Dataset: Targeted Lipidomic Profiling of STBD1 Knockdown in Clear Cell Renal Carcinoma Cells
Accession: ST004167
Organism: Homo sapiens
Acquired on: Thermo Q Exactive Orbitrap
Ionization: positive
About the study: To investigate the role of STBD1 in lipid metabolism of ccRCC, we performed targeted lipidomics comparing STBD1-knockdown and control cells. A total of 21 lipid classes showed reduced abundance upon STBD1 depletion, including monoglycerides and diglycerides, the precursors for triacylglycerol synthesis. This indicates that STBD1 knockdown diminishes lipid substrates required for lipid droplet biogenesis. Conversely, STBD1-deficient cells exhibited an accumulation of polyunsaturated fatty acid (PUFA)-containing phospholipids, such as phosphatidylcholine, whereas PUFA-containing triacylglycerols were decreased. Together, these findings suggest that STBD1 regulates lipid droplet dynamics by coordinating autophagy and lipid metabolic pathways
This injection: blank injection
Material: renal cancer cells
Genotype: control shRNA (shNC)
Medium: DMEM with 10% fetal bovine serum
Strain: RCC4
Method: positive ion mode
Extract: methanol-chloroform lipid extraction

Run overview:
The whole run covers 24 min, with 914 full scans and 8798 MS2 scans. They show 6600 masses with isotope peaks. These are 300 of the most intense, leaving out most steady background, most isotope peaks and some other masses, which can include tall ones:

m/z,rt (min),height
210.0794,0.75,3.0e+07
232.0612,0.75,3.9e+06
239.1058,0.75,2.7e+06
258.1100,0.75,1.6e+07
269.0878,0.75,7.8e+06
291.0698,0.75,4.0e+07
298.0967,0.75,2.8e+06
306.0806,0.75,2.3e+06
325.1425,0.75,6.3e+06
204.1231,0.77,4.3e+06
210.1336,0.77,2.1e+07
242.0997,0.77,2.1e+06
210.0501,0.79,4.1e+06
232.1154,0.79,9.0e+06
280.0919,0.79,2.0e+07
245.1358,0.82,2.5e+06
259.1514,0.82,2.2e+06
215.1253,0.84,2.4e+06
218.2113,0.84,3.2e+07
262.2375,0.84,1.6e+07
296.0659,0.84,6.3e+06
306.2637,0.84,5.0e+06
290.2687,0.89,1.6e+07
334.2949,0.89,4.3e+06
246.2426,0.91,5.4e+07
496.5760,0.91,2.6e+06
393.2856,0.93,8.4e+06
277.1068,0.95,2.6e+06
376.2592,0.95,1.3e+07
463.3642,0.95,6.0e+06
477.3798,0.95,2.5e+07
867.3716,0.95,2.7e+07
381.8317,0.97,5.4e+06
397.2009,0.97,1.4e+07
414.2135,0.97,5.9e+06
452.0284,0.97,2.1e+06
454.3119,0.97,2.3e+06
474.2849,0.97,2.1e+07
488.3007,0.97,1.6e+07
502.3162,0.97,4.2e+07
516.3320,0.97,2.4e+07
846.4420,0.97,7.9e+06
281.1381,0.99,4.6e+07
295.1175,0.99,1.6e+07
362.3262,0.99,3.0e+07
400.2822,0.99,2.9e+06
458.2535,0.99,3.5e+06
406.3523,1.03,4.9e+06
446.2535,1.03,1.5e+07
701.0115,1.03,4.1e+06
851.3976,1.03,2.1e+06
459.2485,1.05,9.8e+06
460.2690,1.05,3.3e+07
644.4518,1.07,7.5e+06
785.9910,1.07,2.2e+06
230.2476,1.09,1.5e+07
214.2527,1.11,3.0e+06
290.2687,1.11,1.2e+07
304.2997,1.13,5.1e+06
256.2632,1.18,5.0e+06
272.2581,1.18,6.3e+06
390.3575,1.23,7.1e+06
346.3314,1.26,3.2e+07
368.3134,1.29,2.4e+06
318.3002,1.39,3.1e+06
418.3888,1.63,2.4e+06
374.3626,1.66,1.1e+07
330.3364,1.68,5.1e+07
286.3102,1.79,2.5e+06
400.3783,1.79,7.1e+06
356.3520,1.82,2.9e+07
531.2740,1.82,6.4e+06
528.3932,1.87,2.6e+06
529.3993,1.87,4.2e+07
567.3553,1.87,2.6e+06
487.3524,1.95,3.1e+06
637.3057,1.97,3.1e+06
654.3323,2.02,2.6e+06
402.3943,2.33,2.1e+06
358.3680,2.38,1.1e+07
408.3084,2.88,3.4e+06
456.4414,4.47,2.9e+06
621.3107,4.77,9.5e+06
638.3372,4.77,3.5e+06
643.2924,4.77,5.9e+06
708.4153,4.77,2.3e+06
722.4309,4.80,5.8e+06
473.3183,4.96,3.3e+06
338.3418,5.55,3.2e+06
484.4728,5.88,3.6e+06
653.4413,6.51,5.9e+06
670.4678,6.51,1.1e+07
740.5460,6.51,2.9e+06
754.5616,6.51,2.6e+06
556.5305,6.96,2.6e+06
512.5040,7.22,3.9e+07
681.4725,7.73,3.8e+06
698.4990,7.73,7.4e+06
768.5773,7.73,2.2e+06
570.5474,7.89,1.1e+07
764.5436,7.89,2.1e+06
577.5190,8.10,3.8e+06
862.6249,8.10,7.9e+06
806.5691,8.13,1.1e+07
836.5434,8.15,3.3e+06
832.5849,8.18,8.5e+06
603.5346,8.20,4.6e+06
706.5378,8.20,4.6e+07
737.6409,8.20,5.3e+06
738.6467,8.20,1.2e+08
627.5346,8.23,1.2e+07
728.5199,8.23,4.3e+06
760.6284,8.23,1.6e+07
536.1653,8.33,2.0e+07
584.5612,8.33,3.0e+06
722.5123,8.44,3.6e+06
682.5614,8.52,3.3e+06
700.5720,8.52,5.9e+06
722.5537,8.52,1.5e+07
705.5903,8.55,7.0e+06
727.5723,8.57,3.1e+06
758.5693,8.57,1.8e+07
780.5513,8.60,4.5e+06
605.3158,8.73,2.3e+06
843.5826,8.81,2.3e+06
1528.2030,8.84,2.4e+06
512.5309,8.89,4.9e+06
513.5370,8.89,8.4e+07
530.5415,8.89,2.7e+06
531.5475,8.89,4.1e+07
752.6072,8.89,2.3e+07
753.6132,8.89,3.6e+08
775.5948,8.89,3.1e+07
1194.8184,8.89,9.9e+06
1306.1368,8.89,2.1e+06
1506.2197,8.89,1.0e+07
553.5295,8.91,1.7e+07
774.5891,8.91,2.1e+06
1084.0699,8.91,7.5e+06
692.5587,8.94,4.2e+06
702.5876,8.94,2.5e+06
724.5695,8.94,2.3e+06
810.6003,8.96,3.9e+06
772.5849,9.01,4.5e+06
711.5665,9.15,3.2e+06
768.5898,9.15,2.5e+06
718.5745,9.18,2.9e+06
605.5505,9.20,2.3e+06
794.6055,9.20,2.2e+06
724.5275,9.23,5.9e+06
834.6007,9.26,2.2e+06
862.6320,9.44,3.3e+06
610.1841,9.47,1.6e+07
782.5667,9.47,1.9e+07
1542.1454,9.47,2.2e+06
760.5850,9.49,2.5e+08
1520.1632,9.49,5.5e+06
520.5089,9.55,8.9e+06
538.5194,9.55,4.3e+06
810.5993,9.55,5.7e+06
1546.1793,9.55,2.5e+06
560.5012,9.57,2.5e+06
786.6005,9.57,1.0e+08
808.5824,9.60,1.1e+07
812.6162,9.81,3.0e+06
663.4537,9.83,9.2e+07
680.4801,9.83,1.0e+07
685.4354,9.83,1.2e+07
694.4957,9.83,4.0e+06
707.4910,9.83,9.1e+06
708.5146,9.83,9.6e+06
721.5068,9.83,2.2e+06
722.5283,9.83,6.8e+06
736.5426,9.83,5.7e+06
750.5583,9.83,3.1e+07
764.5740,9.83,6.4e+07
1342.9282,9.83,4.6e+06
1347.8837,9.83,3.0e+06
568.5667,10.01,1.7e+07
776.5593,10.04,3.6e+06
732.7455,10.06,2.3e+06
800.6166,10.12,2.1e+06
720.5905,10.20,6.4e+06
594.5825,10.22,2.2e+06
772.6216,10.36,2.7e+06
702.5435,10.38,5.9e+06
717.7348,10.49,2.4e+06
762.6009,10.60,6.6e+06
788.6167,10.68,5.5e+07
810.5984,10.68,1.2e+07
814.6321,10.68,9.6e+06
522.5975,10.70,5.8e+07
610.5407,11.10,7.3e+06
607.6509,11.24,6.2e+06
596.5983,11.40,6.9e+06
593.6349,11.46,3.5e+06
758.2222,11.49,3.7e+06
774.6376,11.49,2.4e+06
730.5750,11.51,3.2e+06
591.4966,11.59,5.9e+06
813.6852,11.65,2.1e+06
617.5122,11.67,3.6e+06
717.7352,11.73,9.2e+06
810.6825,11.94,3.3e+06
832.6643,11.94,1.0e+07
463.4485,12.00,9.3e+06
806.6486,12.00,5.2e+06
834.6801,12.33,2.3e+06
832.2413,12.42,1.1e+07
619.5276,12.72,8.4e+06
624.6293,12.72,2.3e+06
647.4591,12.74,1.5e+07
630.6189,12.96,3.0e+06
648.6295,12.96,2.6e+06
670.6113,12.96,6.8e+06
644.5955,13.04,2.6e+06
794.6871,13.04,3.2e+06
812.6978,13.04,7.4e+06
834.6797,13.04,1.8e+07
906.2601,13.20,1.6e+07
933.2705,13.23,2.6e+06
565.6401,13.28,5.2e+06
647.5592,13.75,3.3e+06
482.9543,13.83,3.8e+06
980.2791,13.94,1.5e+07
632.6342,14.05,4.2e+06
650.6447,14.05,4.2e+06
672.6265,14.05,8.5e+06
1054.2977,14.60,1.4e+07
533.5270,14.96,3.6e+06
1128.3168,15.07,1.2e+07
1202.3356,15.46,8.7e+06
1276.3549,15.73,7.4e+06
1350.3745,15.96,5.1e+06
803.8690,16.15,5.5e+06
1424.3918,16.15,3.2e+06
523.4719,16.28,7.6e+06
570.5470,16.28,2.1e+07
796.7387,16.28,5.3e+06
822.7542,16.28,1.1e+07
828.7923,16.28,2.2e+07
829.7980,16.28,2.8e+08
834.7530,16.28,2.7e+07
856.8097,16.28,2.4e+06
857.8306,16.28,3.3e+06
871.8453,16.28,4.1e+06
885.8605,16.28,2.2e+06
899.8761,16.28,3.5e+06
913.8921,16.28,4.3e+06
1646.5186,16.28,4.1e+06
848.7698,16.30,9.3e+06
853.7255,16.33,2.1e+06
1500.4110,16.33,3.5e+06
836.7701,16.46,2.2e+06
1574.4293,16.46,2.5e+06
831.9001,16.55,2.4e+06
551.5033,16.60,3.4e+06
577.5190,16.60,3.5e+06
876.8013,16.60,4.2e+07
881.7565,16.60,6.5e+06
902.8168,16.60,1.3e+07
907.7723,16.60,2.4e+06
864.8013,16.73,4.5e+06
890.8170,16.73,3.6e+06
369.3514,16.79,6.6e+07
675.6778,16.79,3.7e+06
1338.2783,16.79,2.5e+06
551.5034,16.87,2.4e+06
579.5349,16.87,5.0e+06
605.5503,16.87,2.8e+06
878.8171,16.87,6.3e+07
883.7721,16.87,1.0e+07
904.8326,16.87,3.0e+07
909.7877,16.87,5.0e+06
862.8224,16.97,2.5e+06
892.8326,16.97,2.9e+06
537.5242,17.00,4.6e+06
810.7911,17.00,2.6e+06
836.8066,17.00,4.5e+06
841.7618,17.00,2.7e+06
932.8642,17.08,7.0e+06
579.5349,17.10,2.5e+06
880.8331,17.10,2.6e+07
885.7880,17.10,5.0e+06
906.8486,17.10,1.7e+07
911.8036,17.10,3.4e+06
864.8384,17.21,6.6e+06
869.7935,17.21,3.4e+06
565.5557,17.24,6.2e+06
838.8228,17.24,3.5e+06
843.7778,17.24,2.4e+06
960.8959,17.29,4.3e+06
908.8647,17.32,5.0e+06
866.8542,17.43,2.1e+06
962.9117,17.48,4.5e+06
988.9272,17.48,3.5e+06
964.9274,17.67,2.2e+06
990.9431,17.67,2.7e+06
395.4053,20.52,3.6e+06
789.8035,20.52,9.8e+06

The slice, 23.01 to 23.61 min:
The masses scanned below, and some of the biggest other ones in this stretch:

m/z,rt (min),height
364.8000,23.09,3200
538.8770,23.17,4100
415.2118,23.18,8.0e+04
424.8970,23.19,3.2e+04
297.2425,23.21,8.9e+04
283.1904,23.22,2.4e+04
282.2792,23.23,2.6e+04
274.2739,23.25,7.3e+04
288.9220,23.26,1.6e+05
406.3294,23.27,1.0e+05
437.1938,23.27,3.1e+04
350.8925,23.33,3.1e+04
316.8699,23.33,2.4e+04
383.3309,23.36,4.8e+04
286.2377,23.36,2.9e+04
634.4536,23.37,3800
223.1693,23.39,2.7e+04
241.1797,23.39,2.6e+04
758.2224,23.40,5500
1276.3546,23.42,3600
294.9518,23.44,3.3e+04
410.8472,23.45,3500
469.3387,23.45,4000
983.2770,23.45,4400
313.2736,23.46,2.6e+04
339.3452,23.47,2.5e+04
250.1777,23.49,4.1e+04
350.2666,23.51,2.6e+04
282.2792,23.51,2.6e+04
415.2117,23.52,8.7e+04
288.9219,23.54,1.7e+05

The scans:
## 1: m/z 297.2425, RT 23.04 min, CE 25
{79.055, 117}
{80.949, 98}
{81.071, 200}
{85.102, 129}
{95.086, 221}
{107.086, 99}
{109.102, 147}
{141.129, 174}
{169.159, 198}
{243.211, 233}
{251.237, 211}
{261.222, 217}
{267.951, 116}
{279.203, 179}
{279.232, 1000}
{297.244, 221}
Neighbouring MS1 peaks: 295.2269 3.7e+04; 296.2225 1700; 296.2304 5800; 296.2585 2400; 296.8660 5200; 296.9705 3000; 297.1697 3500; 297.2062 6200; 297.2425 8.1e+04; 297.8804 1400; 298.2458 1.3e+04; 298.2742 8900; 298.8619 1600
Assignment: Ion formula C18H33O3+; adduct and structure open. Estimated probability 1.00.
Peaks:
m/z 79.055 C6H7+
m/z 81.071 C6H9+
m/z 85.102 C6H13+
m/z 95.086 C7H11+
m/z 107.086 C8H11+
m/z 109.102 C8H13+
m/z 141.129 C9H17O+
m/z 169.159 C11H21O+
m/z 243.211 C18H27+ loss of 3 H2O
m/z 251.237 C17H31O+ loss of CH2O2
m/z 261.222 C18H29O+ loss of 2 H2O
m/z 297.244 C18H33O3+ (precursor)

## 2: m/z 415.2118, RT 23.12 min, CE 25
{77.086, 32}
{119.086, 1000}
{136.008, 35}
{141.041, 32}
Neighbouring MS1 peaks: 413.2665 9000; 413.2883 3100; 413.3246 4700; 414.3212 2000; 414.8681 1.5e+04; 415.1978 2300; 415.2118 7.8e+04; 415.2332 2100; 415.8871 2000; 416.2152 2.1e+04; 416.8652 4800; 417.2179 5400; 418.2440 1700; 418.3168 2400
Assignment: Ion formula probably C24H31O6+. Estimated probability 0.77.
Peaks:
m/z 119.086 C9H11+

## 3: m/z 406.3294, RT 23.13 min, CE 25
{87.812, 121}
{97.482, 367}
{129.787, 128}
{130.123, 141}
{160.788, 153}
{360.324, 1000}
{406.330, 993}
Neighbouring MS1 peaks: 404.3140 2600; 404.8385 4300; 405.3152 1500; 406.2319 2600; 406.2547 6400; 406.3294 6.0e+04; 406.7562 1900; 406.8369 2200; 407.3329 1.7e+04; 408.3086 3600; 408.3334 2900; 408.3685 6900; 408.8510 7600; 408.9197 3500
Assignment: Ion formula probably C23H45NNaO3+. A better scan would help confirm this.

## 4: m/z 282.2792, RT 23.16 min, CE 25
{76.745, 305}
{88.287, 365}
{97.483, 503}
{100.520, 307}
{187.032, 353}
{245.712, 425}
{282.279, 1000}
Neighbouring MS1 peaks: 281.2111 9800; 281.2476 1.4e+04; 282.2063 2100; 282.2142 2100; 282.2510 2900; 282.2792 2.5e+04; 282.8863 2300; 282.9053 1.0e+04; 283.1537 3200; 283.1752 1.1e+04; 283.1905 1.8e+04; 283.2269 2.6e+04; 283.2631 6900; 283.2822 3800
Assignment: Ion formula probably C18H36NO+. A better scan would help confirm this. Some main peaks are unassigned, so the spectrum may be mixed.

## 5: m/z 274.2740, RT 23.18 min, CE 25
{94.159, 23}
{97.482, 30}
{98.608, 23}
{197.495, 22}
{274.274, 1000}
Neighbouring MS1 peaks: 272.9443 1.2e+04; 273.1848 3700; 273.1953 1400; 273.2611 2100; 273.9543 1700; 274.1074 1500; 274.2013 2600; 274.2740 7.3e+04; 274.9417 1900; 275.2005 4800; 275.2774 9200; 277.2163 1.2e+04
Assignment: Ion formula C16H36NO2+; adduct and structure open. A better scan would help confirm this.

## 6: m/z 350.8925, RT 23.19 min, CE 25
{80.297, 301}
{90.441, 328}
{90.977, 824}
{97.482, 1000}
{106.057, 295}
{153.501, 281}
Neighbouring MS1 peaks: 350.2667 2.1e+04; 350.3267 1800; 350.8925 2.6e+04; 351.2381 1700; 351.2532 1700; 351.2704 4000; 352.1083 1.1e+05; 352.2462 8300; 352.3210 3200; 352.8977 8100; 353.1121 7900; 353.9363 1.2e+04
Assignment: Reads as inorganic or metal-containing ion. A better scan would help confirm this. Estimated probability 0.78.

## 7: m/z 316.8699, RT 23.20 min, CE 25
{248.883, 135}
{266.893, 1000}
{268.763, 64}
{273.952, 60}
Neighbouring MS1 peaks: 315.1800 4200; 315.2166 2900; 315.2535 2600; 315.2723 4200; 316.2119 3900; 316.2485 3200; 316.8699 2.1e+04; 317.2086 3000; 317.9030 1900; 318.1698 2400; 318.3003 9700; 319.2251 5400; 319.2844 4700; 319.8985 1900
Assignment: Reads as inorganic or metal-containing ion. Estimated probability 0.65.

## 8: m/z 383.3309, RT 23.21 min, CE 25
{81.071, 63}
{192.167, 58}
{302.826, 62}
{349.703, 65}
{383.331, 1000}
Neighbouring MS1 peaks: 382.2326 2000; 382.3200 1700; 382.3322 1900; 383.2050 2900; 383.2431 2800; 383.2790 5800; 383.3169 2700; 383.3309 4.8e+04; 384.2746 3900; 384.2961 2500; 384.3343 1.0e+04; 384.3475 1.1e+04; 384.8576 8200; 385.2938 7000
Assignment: Ion formula probably C27H43O+. A better scan would help confirm this.

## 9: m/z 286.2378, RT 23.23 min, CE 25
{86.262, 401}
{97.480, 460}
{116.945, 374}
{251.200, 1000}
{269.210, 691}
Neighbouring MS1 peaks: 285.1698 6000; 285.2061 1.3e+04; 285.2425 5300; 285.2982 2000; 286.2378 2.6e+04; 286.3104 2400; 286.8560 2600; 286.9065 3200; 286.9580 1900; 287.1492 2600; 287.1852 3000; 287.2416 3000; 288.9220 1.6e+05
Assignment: Ion formula probably C16H32NO3+.

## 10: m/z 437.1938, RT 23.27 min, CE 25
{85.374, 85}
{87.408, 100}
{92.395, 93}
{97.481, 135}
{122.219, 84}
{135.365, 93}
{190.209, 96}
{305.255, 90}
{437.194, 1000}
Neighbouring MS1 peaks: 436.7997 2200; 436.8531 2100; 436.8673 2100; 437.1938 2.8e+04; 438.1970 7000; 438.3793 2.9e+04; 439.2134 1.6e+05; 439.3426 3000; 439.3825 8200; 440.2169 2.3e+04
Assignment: Ion formula probably C24H30NaO6+. This ion alone may not settle the call.

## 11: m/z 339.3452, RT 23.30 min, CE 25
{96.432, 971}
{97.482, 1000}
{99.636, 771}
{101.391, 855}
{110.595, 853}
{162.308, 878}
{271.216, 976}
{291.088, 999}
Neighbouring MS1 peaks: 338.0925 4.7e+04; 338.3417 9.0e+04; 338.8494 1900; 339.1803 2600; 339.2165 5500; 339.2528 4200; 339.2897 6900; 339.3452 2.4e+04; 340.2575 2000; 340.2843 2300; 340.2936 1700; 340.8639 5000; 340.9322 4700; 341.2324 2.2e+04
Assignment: Ion formula C22H44NO+; adduct and structure open. The selected precursor is its M+1 isotope peak.

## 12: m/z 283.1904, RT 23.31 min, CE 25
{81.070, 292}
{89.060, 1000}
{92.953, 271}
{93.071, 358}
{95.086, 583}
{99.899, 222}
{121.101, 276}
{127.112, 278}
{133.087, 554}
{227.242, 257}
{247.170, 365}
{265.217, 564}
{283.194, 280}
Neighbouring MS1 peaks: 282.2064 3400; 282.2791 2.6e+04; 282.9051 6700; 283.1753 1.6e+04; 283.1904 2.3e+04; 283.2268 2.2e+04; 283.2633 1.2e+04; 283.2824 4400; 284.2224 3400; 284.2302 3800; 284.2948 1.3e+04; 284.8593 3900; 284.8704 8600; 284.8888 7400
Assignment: Ion formula probably C16H27O4+. Estimated probability 0.55. The spectrum may be mixed.
Peaks:
m/z 81.070 C6H9+
m/z 93.071 C7H9+
m/z 95.086 C7H11+
m/z 121.101 C9H13+
m/z 127.112 C8H15O+
m/z 247.170 C16H23O2+ loss of 2 H2O
m/z 283.194 C16H27O4+ (precursor)

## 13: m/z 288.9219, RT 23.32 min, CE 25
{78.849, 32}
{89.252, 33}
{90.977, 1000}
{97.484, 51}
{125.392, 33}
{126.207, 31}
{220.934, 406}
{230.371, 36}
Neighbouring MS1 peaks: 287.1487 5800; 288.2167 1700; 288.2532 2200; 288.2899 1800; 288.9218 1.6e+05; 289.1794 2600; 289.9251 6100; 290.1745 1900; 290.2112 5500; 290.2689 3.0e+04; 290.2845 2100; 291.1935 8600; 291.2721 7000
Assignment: Reads as inorganic or metal-containing ion. A better scan would help confirm this. Estimated probability 0.78.

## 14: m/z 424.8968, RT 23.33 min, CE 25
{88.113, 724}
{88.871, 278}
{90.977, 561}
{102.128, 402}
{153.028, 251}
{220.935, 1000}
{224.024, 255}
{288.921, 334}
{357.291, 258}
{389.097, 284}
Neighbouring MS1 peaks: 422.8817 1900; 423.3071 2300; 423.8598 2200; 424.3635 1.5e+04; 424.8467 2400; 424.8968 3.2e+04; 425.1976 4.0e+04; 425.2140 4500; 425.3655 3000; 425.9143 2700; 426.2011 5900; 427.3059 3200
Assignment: Reads as inorganic or metal-containing ion. Estimated probability 0.80. The spectrum may be mixed.

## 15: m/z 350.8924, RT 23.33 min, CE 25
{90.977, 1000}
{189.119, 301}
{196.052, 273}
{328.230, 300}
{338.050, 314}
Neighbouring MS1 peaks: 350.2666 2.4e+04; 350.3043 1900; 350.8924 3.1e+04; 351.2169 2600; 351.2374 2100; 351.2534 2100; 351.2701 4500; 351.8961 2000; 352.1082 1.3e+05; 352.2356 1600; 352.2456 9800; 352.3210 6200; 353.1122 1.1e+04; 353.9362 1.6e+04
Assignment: Reads as inorganic or metal-containing ion. A better scan would help confirm this. Estimated probability 0.78.

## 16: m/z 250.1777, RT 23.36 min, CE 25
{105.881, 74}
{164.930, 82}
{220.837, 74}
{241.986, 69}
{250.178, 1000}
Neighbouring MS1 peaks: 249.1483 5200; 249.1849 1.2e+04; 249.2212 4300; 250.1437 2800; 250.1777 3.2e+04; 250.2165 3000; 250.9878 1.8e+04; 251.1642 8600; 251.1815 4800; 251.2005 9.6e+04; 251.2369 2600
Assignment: Ion formula C13H25NNaO2+; adduct and structure open. This ion alone may not settle the call.

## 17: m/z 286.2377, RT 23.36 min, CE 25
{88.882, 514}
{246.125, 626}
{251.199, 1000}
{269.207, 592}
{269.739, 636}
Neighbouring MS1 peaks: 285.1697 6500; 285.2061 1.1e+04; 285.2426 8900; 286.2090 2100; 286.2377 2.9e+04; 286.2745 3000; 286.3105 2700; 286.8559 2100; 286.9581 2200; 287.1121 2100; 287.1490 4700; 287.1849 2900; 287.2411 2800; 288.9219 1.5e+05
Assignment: Ion formula C16H32NO3+; adduct and structure open. A better scan would help confirm this.

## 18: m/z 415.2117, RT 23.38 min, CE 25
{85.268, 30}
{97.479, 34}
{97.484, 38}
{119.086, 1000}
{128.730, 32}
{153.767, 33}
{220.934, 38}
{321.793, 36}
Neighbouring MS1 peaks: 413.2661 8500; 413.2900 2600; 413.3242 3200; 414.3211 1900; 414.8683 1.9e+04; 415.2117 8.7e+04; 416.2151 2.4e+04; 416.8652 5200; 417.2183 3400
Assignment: Ion formula probably C24H31O6+. Estimated probability 0.76.
Possible structures for C24H30O6 [M+H]+ (probability):
Dimethyldibenzylidene sorbitol, Cc1ccc(C2OC3COC(c4ccc(C)c(C)c4)OC3C(C(O)CO)O2)cc1C (0.28)
CCc1ccc(C2OC3COC(c4ccc(CC)cc4)OC3C(C(O)CO)O2)cc1 (0.06)
not listed (0.66)
Peaks:
m/z 119.086 C9H11+

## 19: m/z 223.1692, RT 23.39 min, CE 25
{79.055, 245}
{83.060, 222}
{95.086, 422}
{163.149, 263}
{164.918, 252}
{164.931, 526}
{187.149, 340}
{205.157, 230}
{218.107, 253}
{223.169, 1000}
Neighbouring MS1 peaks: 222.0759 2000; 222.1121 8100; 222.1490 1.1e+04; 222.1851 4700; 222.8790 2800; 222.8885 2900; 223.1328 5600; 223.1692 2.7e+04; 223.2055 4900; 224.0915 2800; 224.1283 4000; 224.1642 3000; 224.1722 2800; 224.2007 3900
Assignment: Ion formula probably C14H23O2+.

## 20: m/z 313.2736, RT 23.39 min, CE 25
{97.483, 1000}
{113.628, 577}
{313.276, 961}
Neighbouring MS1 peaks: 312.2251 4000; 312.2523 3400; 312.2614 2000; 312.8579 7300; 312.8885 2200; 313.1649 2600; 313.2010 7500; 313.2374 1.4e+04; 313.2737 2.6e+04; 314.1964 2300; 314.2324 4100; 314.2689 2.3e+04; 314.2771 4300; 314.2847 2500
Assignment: Ion formula probably C19H37O3+. A better scan would help confirm this. Some main peaks are unassigned, so the spectrum may be mixed. The spectrum may be mixed.

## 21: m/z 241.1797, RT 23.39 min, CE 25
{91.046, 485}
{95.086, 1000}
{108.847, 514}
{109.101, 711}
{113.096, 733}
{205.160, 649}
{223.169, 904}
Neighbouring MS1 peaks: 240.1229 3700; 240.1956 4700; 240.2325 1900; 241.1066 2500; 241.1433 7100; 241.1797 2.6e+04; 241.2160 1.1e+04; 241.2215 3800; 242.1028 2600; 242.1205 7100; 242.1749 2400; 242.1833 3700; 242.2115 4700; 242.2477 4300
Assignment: Ion formula C14H25O3+; adduct and structure open. Estimated probability 0.98.
Peaks:
m/z 95.086 C7H11+
m/z 109.101 C8H13+
m/z 113.096 C7H13O+
m/z 205.160 C14H21O+ loss of 2 H2O
m/z 223.169 C14H23O2+ loss of H2O

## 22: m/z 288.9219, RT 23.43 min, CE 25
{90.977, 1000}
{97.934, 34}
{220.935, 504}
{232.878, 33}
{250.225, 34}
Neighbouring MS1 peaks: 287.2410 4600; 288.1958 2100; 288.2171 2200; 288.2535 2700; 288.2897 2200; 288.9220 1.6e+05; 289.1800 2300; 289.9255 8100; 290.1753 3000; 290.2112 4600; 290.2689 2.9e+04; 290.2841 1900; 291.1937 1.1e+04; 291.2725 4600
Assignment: Reads as inorganic or metal-containing ion. Estimated probability 0.65.

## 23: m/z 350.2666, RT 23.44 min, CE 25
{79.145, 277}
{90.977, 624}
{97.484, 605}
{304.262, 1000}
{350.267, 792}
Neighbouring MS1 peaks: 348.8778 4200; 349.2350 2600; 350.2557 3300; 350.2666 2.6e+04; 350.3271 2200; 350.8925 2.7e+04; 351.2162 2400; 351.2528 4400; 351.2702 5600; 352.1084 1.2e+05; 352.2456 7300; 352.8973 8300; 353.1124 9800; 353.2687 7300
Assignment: Tentatively 4-hydroxy-1-tetradecylpyrrolidine-2-carboxylic acid, CCCCCCCCCCCCCCN1CC(O)CC1C(=O)O or a related isomer (C19H37NO3, [M+Na]+).

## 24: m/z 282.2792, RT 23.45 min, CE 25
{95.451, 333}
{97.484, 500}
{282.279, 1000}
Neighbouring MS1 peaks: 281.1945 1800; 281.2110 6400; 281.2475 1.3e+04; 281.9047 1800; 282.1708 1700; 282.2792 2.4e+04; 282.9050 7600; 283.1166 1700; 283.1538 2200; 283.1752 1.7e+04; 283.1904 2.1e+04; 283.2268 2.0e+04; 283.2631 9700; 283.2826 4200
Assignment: Ion formula probably C18H36NO+. A better scan would help confirm this.

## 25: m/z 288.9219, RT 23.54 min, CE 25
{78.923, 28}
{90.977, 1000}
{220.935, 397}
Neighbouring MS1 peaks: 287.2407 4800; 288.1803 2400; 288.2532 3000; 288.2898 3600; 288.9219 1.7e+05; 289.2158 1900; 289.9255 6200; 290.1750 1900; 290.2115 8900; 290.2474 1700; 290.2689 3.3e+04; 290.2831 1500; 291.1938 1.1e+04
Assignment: Reads as inorganic or metal-containing ion. A better scan would help confirm this. Estimated probability 0.78.

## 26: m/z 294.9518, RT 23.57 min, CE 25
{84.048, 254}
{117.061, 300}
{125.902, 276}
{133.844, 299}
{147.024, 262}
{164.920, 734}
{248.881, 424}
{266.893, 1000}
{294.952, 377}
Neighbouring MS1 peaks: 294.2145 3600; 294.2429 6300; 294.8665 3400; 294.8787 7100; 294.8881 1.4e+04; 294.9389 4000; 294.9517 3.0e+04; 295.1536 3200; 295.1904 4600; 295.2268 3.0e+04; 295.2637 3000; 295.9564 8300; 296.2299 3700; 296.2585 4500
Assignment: Reads as inorganic or metal-containing ion. A better scan would help confirm this. Estimated probability 0.78. The spectrum may be mixed.

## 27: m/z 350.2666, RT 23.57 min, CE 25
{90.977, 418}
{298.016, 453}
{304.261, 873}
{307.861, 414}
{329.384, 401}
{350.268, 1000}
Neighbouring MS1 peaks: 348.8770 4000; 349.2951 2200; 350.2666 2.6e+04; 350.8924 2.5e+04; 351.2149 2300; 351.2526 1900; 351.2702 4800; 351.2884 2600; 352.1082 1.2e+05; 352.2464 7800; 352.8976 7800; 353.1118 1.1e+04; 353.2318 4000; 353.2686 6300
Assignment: Ion formula probably C19H37NNaO3+.

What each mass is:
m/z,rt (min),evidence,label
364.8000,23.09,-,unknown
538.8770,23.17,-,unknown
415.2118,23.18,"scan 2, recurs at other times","tentatively C24H31O6+ (perhaps background, or a peak's tail)"
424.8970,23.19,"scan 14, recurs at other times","probably an inorganic or metal-containing ion (perhaps background, or a peak's tail)"
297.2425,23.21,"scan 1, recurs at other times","C18H33O3+ (perhaps background, or a peak's tail)"
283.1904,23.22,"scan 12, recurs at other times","tentatively C16H27O4+ (the spectrum may be mixed) (perhaps background, or a peak's tail)"
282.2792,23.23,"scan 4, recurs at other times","tentatively C18H36NO+ (the spectrum may be mixed) (perhaps background, or a peak's tail)"
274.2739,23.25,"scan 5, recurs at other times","probably C16H36NO2+ (perhaps background, or a peak's tail)"
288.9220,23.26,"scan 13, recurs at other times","probably an inorganic or metal-containing ion (perhaps background, or a peak's tail)"
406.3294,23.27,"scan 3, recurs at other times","tentatively C23H45NNaO3+ (perhaps background, or a peak's tail)"
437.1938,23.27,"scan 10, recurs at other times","tentatively C24H30NaO6+ (perhaps background, or a peak's tail)"
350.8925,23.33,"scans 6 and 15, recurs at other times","probably an inorganic or metal-containing ion (perhaps background, or a peak's tail)"
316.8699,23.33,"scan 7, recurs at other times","probably an inorganic or metal-containing ion (perhaps background, or a peak's tail)"
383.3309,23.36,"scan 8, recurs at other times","tentatively C27H43O+ (perhaps background, or a peak's tail)"
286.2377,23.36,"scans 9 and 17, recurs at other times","tentatively C16H32NO3+ (perhaps background, or a peak's tail)"
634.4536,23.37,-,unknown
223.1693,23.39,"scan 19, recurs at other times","tentatively C14H23O2+ (perhaps background, or a peak's tail)"
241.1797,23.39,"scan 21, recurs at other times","C14H25O3+ (perhaps background, or a peak's tail)"
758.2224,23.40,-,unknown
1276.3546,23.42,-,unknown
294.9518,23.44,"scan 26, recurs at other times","probably an inorganic or metal-containing ion (perhaps background, or a peak's tail)"
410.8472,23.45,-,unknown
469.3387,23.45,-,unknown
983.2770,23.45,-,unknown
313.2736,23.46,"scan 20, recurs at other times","tentatively C19H37O3+ (the spectrum may be mixed) (perhaps background, or a peak's tail)"
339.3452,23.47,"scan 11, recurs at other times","perhaps an isotope peak of C22H44NO+ (perhaps background, or a peak's tail)"
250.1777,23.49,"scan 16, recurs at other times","probably C13H25NNaO2+ (perhaps background, or a peak's tail)"
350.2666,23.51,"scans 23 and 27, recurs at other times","tentatively 4-hydroxy-1-tetradecylpyrrolidine-2-carboxylic acid or an isomer, C19H37NO3 [M+Na]+ (perhaps background, or a peak's tail)"
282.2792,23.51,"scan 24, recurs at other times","tentatively C18H36NO+ (perhaps background, or a peak's tail)"
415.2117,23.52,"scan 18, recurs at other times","tentatively C24H31O6+ (perhaps background, or a peak's tail)"
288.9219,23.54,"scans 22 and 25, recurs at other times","probably an inorganic or metal-containing ion (perhaps background, or a peak's tail)"